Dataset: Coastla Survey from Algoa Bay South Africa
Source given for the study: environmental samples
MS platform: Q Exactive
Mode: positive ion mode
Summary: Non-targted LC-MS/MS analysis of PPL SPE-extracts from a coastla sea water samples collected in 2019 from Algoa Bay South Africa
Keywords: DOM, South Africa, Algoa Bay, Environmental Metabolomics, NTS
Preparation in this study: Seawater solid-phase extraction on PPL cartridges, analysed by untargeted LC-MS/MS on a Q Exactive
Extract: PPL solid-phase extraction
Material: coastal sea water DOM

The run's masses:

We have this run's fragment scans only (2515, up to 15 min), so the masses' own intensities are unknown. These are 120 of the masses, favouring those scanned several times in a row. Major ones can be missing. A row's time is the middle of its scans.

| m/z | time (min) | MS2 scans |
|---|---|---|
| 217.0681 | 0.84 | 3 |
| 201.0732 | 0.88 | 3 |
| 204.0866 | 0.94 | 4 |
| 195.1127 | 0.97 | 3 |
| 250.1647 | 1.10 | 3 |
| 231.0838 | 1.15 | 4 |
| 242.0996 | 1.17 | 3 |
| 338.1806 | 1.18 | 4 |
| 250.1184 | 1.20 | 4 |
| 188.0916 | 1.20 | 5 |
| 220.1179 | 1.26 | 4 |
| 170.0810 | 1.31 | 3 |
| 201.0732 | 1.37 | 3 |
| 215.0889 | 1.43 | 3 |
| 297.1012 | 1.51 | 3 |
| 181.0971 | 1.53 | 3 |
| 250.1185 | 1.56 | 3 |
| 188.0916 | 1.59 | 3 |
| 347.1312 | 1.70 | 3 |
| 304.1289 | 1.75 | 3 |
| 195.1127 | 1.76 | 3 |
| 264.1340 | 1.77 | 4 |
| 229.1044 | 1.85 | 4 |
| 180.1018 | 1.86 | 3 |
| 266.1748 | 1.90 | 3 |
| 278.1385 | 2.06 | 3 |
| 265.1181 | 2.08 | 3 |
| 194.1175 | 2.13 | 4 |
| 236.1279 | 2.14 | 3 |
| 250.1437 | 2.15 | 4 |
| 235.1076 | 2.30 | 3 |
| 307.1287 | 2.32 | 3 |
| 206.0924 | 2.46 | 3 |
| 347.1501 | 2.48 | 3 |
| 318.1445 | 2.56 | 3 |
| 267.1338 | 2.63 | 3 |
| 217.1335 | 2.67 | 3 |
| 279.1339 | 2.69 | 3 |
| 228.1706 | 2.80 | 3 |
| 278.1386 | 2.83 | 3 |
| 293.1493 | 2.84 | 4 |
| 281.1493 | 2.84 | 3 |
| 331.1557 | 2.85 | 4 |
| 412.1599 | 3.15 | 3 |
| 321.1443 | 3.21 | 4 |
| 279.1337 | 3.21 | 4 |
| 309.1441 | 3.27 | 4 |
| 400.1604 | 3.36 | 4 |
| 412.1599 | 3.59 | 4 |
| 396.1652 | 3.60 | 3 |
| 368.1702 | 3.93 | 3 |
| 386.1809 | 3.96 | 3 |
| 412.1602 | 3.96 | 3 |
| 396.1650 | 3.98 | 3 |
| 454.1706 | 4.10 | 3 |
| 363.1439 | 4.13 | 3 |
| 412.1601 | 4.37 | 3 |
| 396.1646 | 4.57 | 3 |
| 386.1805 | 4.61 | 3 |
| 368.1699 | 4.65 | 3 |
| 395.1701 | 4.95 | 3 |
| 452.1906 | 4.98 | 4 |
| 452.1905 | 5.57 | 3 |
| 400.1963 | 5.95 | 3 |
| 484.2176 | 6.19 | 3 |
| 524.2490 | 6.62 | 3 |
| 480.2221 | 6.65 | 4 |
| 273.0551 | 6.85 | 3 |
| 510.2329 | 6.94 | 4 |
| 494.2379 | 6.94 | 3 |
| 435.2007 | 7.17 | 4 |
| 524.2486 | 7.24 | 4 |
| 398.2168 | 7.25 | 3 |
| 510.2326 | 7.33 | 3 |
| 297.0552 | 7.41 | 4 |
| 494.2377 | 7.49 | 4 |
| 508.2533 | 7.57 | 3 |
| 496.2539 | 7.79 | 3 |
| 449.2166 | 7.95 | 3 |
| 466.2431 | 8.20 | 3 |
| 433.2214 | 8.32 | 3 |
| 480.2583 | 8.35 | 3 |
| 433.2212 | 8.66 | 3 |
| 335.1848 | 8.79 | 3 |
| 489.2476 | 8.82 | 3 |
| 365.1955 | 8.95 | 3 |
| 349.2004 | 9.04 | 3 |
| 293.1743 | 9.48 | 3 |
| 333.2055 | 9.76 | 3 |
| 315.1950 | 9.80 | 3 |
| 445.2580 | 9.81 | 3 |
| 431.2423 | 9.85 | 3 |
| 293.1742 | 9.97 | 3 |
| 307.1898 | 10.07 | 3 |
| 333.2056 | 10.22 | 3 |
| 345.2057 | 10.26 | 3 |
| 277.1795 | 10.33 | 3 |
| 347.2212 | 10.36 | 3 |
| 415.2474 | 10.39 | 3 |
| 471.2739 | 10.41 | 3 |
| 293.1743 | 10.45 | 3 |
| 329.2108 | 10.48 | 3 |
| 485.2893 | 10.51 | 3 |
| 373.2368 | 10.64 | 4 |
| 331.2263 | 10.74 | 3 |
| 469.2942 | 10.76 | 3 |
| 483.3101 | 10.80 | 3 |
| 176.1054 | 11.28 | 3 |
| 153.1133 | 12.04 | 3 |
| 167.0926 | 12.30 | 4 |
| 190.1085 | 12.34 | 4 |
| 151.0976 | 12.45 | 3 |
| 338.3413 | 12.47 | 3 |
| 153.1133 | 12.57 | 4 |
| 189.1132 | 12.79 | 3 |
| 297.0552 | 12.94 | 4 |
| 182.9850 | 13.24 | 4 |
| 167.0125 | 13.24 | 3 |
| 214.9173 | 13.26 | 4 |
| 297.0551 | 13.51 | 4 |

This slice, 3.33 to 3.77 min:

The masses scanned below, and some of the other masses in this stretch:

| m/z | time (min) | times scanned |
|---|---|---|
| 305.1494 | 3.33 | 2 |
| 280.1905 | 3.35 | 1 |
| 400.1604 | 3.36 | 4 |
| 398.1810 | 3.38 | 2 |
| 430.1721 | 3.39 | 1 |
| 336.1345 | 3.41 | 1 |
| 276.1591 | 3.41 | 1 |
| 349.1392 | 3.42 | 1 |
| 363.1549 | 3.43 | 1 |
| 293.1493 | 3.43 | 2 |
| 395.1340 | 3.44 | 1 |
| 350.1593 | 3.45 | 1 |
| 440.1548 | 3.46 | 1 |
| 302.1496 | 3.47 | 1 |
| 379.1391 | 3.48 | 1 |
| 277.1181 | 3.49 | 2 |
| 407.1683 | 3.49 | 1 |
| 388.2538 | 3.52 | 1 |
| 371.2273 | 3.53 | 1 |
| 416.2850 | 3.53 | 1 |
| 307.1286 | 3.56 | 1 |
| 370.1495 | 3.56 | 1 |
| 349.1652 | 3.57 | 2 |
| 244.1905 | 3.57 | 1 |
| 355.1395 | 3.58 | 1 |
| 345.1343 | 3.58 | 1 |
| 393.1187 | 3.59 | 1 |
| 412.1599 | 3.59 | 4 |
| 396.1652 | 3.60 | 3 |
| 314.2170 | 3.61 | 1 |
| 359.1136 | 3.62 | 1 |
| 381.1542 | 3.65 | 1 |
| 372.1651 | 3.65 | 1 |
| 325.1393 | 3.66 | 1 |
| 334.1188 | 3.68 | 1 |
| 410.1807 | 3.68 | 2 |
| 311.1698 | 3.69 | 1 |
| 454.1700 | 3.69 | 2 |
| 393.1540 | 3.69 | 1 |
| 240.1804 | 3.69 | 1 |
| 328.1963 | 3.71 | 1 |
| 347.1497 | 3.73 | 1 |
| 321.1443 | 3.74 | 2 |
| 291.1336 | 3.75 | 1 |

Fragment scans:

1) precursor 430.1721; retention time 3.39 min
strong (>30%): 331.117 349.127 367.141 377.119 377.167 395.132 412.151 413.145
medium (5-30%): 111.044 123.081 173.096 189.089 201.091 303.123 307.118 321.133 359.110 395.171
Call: Ion C19H28NO10+, likely [M+NH4]+ of C19H24O10; structure open. (p = 0.92).
Assigned peaks: 413.145 = C19H25O10+ (loss of NH3); 367.141 = C18H23O8+ (loss of CH5NO2); 331.117 = C18H19O6+; 321.133 = C17H21O6+; 307.118 = C16H19O6+; 303.123 = C17H19O5+; 201.091 = C13H13O2+; 111.044 = C6H7O2+

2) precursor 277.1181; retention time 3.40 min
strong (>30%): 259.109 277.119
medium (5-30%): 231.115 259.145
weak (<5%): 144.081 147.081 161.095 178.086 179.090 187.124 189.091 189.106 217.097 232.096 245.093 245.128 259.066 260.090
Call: Composition C14H17N2O4+; not identified further. (p = 1.00).
Assigned peaks: 277.119 = C14H17N2O4+ precursor; 259.109 = C14H15N2O3+ (loss of H2O); 245.093 = C13H13N2O3+ (loss of CH4O); 217.097 = C12H13N2O2+ (loss of C2H4O2); 189.091 = C12H13O2+ (loss of C2H4N2O2); 147.081 = C10H11O+; 144.081 = C10H10N+

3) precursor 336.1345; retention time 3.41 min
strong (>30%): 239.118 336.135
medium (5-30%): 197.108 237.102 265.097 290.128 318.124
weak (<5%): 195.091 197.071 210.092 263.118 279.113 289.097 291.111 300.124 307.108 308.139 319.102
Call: Tentative composition C19H18N3O3+. (p = 0.84).
Assigned peaks: 336.135 = C19H18N3O3+ precursor; 318.124 = C19H16N3O2+ (loss of H2O); 307.108 = C18H15N2O3+ (loss of CH3N); 289.097 = C18H13N2O2+ (loss of CH5NO); 279.113 = C17H15N2O2+ (loss of C2H3NO); 265.097 = C16H13N2O2+ (loss of C3H5NO); 263.118 = C17H15N2O+ (loss of C2H3NO2); 239.118 = C15H15N2O+ (loss of C4H3NO2); 237.102 = C15H13N2O+ (loss of C4H5NO2); 210.092 = C14H12NO+; 197.108 = C13H13N2+; 197.071 = C12H9N2O+; 195.091 = C13H11N2+

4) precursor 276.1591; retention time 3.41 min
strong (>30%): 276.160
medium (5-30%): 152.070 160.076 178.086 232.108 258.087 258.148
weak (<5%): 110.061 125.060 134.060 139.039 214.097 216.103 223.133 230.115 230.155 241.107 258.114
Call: Composition C16H22NO3+; not identified further.

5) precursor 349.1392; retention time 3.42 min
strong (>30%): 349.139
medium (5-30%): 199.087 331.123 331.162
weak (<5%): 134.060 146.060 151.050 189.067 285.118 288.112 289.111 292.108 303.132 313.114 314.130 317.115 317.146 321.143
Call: Mass differences fit C8H13NO5 to 146.060. Formula: undetermined. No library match.

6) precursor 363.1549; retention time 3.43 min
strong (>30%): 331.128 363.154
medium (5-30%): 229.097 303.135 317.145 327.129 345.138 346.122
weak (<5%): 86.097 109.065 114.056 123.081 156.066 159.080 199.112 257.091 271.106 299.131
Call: Mass differences fit C2H4O2 to 303.135. By mass alone: 156.066 C7H10NO3+, 114.056 C5H8NO2+, 109.065 C7H9O+, 86.097 C5H12N+. Formula: undetermined. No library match.

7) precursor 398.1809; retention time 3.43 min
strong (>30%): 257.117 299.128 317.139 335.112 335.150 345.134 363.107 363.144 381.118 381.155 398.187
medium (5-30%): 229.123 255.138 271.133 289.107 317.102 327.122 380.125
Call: Mass differences fit NH3 to 381.155, H2O + NH3 to 363.144. Formula: undetermined. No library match.

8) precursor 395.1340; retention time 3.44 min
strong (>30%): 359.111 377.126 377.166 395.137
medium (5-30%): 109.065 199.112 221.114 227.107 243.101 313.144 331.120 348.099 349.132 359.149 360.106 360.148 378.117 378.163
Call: Comes out with scan 1, and together they fit one molecule, C19H24O10, as [M+NH4]+ there and [M+H-H2O]+ here. That would make the ion C19H23O9+.

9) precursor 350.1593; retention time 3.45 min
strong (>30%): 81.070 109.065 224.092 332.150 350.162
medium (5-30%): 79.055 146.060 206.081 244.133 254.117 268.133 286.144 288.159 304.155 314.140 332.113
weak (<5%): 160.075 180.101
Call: Composition C18H24NO6+; not identified further. (p = 1.00).
Assigned peaks: 350.162 = C18H24NO6+ precursor; 332.150 = C18H22NO5+ (loss of H2O); 314.140 = C18H20NO4+ (loss of 2 H2O); 304.155 = C17H22NO4+ (loss of CH2O2); 288.159 = C17H22NO3+ (loss of CH2O3); 286.144 = C17H20NO3+ (loss of CH2O2 + H2O); 268.133 = C17H18NO2+; 224.092 = C11H14NO4+; 206.081 = C11H12NO3+; 160.075 = C10H10NO+; 146.060 = C9H8NO+; 109.065 = C7H9O+; 81.070 = C6H9+; 79.055 = C6H7+

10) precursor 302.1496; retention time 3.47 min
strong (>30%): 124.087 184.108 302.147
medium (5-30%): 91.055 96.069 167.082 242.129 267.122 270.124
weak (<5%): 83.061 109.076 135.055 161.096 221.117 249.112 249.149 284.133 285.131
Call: Mass differences fit CH4O to 270.124, C2H4O2 to 242.129. Formula candidates: C16H20N3O3+, score 0.85. If right, neutral C16H19N3O3, [M+H]+. If C16H20N3O3+: fragments: 270.124 C15H16N3O2+, 242.129 C14H16N3O+, 221.117 C13H17O3+, 184.108 C8H14N3O2+, 167.082 C8H11N2O2+, 135.055 C7H7N2O+, 124.087 C6H10N3+, 109.076 C6H9N2+, 91.055 C7H7+, 83.061 C4H7N2+. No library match.

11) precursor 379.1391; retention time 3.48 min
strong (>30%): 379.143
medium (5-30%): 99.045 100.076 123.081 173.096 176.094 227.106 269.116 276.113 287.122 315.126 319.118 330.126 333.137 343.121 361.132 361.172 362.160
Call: By mass alone: 100.076 C5H10NO+, 99.045 C5H7O2+. Formula: undetermined. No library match.

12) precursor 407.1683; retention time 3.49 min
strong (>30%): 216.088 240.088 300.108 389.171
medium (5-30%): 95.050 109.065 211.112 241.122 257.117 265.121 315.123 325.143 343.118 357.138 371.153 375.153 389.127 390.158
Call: By mass alone: 109.065 C7H9O+, 95.050 C6H7O+. Formula: undetermined. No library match.

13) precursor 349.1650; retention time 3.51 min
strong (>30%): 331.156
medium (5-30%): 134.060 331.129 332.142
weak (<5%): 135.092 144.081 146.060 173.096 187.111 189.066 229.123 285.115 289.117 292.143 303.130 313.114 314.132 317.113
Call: Mass differences fit H2O to 331.156. Formula candidates: C20H21N4O2+, score 0.86. If right, neutral C20H20N4O2, [M+H]+. If C20H21N4O2+: peaks explained: 331.156 C20H19N4O+, 134.060 C8H8NO+. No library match.

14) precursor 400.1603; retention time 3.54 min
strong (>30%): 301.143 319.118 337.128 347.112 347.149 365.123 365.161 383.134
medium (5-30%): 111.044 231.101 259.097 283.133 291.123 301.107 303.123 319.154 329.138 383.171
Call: Ion C18H26NO9+, likely [M+NH4]+ of C18H22O9; structure open. (p = 0.96).
Assigned peaks: 383.134 = C18H23O9+ (loss of NH3); 365.123 = C18H21O8+ (loss of H2O + NH3); 347.112 = C18H19O7+ (loss of 2 H2O + NH3); 337.128 = C17H21O7+ (loss of CH5NO2); 319.118 = C17H19O6+; 303.123 = C17H19O5+; 301.107 = C17H17O5+; 291.123 = C16H19O5+; 259.097 = C15H15O4+; 111.044 = C6H7O2+

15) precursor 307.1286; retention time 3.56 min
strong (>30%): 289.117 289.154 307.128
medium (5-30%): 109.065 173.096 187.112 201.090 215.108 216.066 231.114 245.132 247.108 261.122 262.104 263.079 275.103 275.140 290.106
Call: Composition C15H19N2O5+; not identified further. This scan alone may not settle the call. (p = 0.91).
Assigned peaks: 307.128 = C15H19N2O5+ precursor; 275.103 = C14H15N2O4+ (loss of CH4O); 263.079 = C13H13NO5+•; 247.108 = C13H15N2O3+ (loss of C2H4O2); 231.114 = C13H15N2O2+ (loss of C2H4O3); 216.066 = C12H10NO3+ (loss of C3H9NO2); 215.108 = C14H15O2+ (loss of CH4N2O3); 109.065 = C7H9O+

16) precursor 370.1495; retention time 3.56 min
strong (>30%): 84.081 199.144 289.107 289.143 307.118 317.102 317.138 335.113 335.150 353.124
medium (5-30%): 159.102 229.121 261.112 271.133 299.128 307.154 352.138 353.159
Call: Mass differences fit NH3 to 353.124, H2O + NH3 to 335.113. By mass alone: 159.102 C8H15O3+, 84.081 C5H10N+. Formula: undetermined. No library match.

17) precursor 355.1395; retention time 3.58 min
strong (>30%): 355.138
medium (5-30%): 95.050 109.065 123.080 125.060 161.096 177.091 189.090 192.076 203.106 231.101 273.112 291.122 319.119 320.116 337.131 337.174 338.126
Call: Tentative composition C17H23O8+. (p = 0.53).
Assigned peaks: 355.138 = C17H23O8+ precursor; 319.119 = C17H19O6+ (loss of 2 H2O); 273.112 = C16H17O4+; 177.091 = C11H13O2+; 125.060 = C7H9O2+; 109.065 = C7H9O+; 95.050 = C6H7O+

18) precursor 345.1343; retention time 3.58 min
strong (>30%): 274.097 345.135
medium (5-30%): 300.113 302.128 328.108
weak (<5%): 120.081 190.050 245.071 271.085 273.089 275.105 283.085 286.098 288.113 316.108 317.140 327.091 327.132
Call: Composition C20H17N4O2+; not identified further. (p = 0.99).
Assigned peaks: 345.135 = C20H17N4O2+ precursor; 328.108 = C20H14N3O2+ (loss of NH3); 317.140 = C19H17N4O+ (loss of CO); 316.108 = C19H14N3O2+ (loss of CH3N); 302.128 = C19H16N3O+ (loss of HNCO); 300.113 = C19H14N3O+ (loss of CH3NO); 288.113 = C18H14N3O+ (loss of C2H3NO); 286.098 = C18H12N3O+ (loss of C2H5NO); 275.105 = C17H13N3O+•; 274.097 = C17H12N3O+ (loss of C3H5NO); 245.071 = C16H9N2O+; 120.081 = C8H10N+

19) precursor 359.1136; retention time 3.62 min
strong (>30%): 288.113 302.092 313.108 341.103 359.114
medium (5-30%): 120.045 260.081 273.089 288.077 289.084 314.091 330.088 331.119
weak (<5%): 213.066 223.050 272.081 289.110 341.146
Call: Ion C20H15N4O3+, likely [M+H]+ of C20H14N4O3; structure open. (p = 0.85).
Assigned peaks: 359.114 = C20H15N4O3+ precursor; 341.103 = C20H13N4O2+ (loss of H2O); 331.119 = C19H15N4O2+ (loss of CO); 330.088 = C19H12N3O3+ (loss of CH3N); 313.108 = C19H13N4O+ (loss of CH2O2); 302.092 = C18H12N3O2+ (loss of C2H3NO); 289.084 = C17H11N3O2+•; 288.113 = C18H14N3O+ (loss of C2HNO2); 288.077 = C17H10N3O2+ (loss of C3H5NO); 223.050 = C13H7N2O2+; 120.045 = C7H6NO+

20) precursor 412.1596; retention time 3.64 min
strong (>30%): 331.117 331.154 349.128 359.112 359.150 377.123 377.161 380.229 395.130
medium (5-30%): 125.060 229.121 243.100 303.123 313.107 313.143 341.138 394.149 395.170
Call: Mass differences fit H2O to 394.149. By mass alone: 125.060 C7H9O2+. Formula: undetermined. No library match.

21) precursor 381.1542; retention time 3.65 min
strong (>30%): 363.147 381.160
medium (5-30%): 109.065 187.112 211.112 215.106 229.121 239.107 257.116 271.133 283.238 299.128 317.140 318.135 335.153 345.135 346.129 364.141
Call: Mass differences fit 2 H2O to 345.135, CH2O2 + H2O to 317.140. By mass alone: 109.065 C7H9O+. Formula: undetermined. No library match.

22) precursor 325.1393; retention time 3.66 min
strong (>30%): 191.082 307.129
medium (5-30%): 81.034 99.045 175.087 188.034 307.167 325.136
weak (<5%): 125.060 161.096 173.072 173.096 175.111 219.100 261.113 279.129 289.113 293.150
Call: Likely Quinoxalinedione + 2Methyl +, Cc1cc2[nH]c(=O)c(=O)n(CC(O)C(O)C(O)CO)c2cc1C or a close isomer (C15H20N2O6, [M+H]+). (p = 0.74).
Assigned peaks: 325.136 = C15H21N2O6+ precursor; 307.129 = C15H19N2O5+ (loss of H2O); 191.082 = C10H11N2O2+; 175.087 = C10H11N2O+; 99.045 = C5H7O2+; 81.034 = C5H5O+
Possible structures for C15H20N2O6 [M+H]+ (probability): Quinoxalinedione + 2Methyl +, Cc1cc2[nH]c(=O)c(=O)n(CC(O)C(O)C(O)CO)c2cc1C, p=26%; other, p=74%

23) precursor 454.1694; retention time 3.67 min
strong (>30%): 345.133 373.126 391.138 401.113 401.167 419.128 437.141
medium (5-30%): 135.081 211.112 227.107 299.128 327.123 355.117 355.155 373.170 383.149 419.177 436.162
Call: Formula: undetermined. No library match.

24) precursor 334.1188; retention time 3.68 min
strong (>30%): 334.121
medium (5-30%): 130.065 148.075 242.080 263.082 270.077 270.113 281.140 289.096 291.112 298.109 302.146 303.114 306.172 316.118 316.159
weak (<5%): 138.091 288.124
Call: By mass alone: 130.065 C9H8N+. Formula: undetermined. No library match.

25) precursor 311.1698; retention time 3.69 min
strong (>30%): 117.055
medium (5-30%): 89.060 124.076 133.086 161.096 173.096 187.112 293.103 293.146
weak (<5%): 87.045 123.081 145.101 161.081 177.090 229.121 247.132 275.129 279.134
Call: Tentatively COC(=O)COCCOCCOCCOCCOCCO or a related isomer (C13H26O8, [M+H]+). (p = 0.51).
Assigned peaks: 177.090 = C11H13O2+; 161.081 = C7H13O4+; 117.055 = C5H9O3+; 89.060 = C4H9O2+; 87.045 = C4H7O2+
Possible structures for C13H26O8 [M+H]+ (probability): COC(=O)COCCOCCOCCOCCOCCO, p=21%; other, p=79%

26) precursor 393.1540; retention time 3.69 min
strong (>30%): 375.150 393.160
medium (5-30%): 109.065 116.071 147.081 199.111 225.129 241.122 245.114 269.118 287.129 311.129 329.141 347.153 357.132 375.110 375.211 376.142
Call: By mass alone: 116.071 C5H10NO2+, 109.065 C7H9O+. Formula: undetermined. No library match.

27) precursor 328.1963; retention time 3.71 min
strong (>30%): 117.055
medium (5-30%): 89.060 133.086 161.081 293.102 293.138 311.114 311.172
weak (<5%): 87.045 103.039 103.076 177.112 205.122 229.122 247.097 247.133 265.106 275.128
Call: Comes out with scan 25, and the two masses fit one molecule, C13H26O8, as [M+H]+ there and [M+NH4]+ here. Tentatively COC(=O)COCCOCCOCCOCCOCCO or a related isomer (C13H26O8, [M+NH4]+). (p = 0.52).
Assigned peaks: 177.112 = C8H17O4+; 161.081 = C7H13O4+; 117.055 = C5H9O3+; 89.060 = C4H9O2+; 87.045 = C4H7O2+
Possible structures for C13H26O8 [M+NH4]+ (probability): COC(=O)COCCOCCOCCOCCOCCO, p=24%; other, p=76%

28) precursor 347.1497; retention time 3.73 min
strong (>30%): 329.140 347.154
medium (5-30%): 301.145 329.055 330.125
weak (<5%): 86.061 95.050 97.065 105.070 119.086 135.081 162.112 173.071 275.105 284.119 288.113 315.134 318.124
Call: Mass differences fit NH3 to 330.125, H2O to 329.140, CH2O2 to 301.145. Formula: undetermined. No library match.

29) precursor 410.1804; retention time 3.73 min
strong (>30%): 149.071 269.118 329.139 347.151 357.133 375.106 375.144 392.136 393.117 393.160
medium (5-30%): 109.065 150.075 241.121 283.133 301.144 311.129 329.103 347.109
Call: Mass differences fit H2O + NH3 to 375.144. By mass alone: 109.065 C7H9O+. Formula: undetermined. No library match.

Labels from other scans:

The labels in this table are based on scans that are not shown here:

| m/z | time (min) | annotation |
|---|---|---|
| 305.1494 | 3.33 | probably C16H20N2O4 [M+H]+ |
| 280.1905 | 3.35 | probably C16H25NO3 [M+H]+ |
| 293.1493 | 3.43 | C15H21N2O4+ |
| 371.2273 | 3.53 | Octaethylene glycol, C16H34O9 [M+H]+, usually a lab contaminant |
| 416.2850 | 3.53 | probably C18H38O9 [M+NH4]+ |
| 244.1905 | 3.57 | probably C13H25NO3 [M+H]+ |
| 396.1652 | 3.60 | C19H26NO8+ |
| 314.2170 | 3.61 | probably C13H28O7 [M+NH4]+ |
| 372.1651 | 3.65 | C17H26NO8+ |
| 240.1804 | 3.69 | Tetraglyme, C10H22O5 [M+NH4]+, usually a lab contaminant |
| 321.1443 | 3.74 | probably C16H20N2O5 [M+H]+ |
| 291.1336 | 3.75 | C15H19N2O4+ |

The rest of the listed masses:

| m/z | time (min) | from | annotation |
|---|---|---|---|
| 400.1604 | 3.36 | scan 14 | probably C18H22O9 [M+NH4]+ |
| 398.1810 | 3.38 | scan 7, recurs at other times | no label (perhaps background, or a peak's tail) |
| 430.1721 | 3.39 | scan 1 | probably C19H24O10 [M+NH4]+ |
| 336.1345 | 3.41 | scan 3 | tentatively C19H18N3O3+ |
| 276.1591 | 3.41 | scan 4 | probably C16H22NO3+ |
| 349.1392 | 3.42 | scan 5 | no label |
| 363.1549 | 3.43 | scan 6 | no label |
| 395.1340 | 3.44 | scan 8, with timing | probably [M+H-H2O]+ of the molecule that gives 430.1721 (C19H24O10) |
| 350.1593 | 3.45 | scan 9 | C18H24NO6+ |
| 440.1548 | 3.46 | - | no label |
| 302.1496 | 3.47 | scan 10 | no label |
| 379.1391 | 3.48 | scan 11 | no label |
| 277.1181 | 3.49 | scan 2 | C14H17N2O4+ |
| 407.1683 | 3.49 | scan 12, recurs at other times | no label (perhaps background, or a peak's tail) |
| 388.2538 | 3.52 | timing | probably [M+NH4]+ of the molecule that gives 371.2273 (Octaethylene glycol), usually a lab contaminant |
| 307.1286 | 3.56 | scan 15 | probably C15H19N2O5+ |
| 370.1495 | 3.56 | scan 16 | no label |
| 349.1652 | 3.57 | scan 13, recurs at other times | no label (perhaps background, or a peak's tail) |
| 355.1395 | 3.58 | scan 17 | tentatively C17H23O8+ |
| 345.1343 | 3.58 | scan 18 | C20H17N4O2+ |
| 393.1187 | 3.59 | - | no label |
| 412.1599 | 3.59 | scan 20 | no label |
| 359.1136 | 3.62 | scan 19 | probably C20H14N4O3 [M+H]+ |
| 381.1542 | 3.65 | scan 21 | no label |
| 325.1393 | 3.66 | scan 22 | likely Quinoxalinedione + 2Methyl + or an isomer, C15H20N2O6 [M+H]+ |
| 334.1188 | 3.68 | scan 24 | no label |
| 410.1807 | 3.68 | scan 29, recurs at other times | no label (perhaps background, or a peak's tail) |
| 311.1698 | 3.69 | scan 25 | tentatively COC(=O)COCCOCCOCCOCCOCCO or an isomer, C13H26O8 [M+H]+, usually a lab contaminant |
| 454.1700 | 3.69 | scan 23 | no label |
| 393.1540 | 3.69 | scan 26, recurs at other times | no label (perhaps background, or a peak's tail) |
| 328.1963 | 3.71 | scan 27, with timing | probably [M+NH4]+ of the molecule that gives 311.1698 (tentatively COC(=O)COCCOCCOCCOCCOCCO or an isomer), usually a lab contaminant |
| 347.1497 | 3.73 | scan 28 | no label |

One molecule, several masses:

- At 3.39 min, 2 masses probably come from one molecule, C19H24O10: 430.1721 [M+NH4]+ and 395.1340 [M+H-H2O]+.
- At 3.53 min, 2 masses probably come from one molecule, Octaethylene glycol (C16H34O9), usually a lab contaminant: 371.2273 [M+H]+ and 388.2538 [M+NH4]+.
- At 3.69 min, 2 masses probably come from one molecule, tentatively COC(=O)COCCOCCOCCOCCOCCO or an isomer (C13H26O8), usually a lab contaminant: 311.1698 [M+H]+ and 328.1963 [M+NH4]+.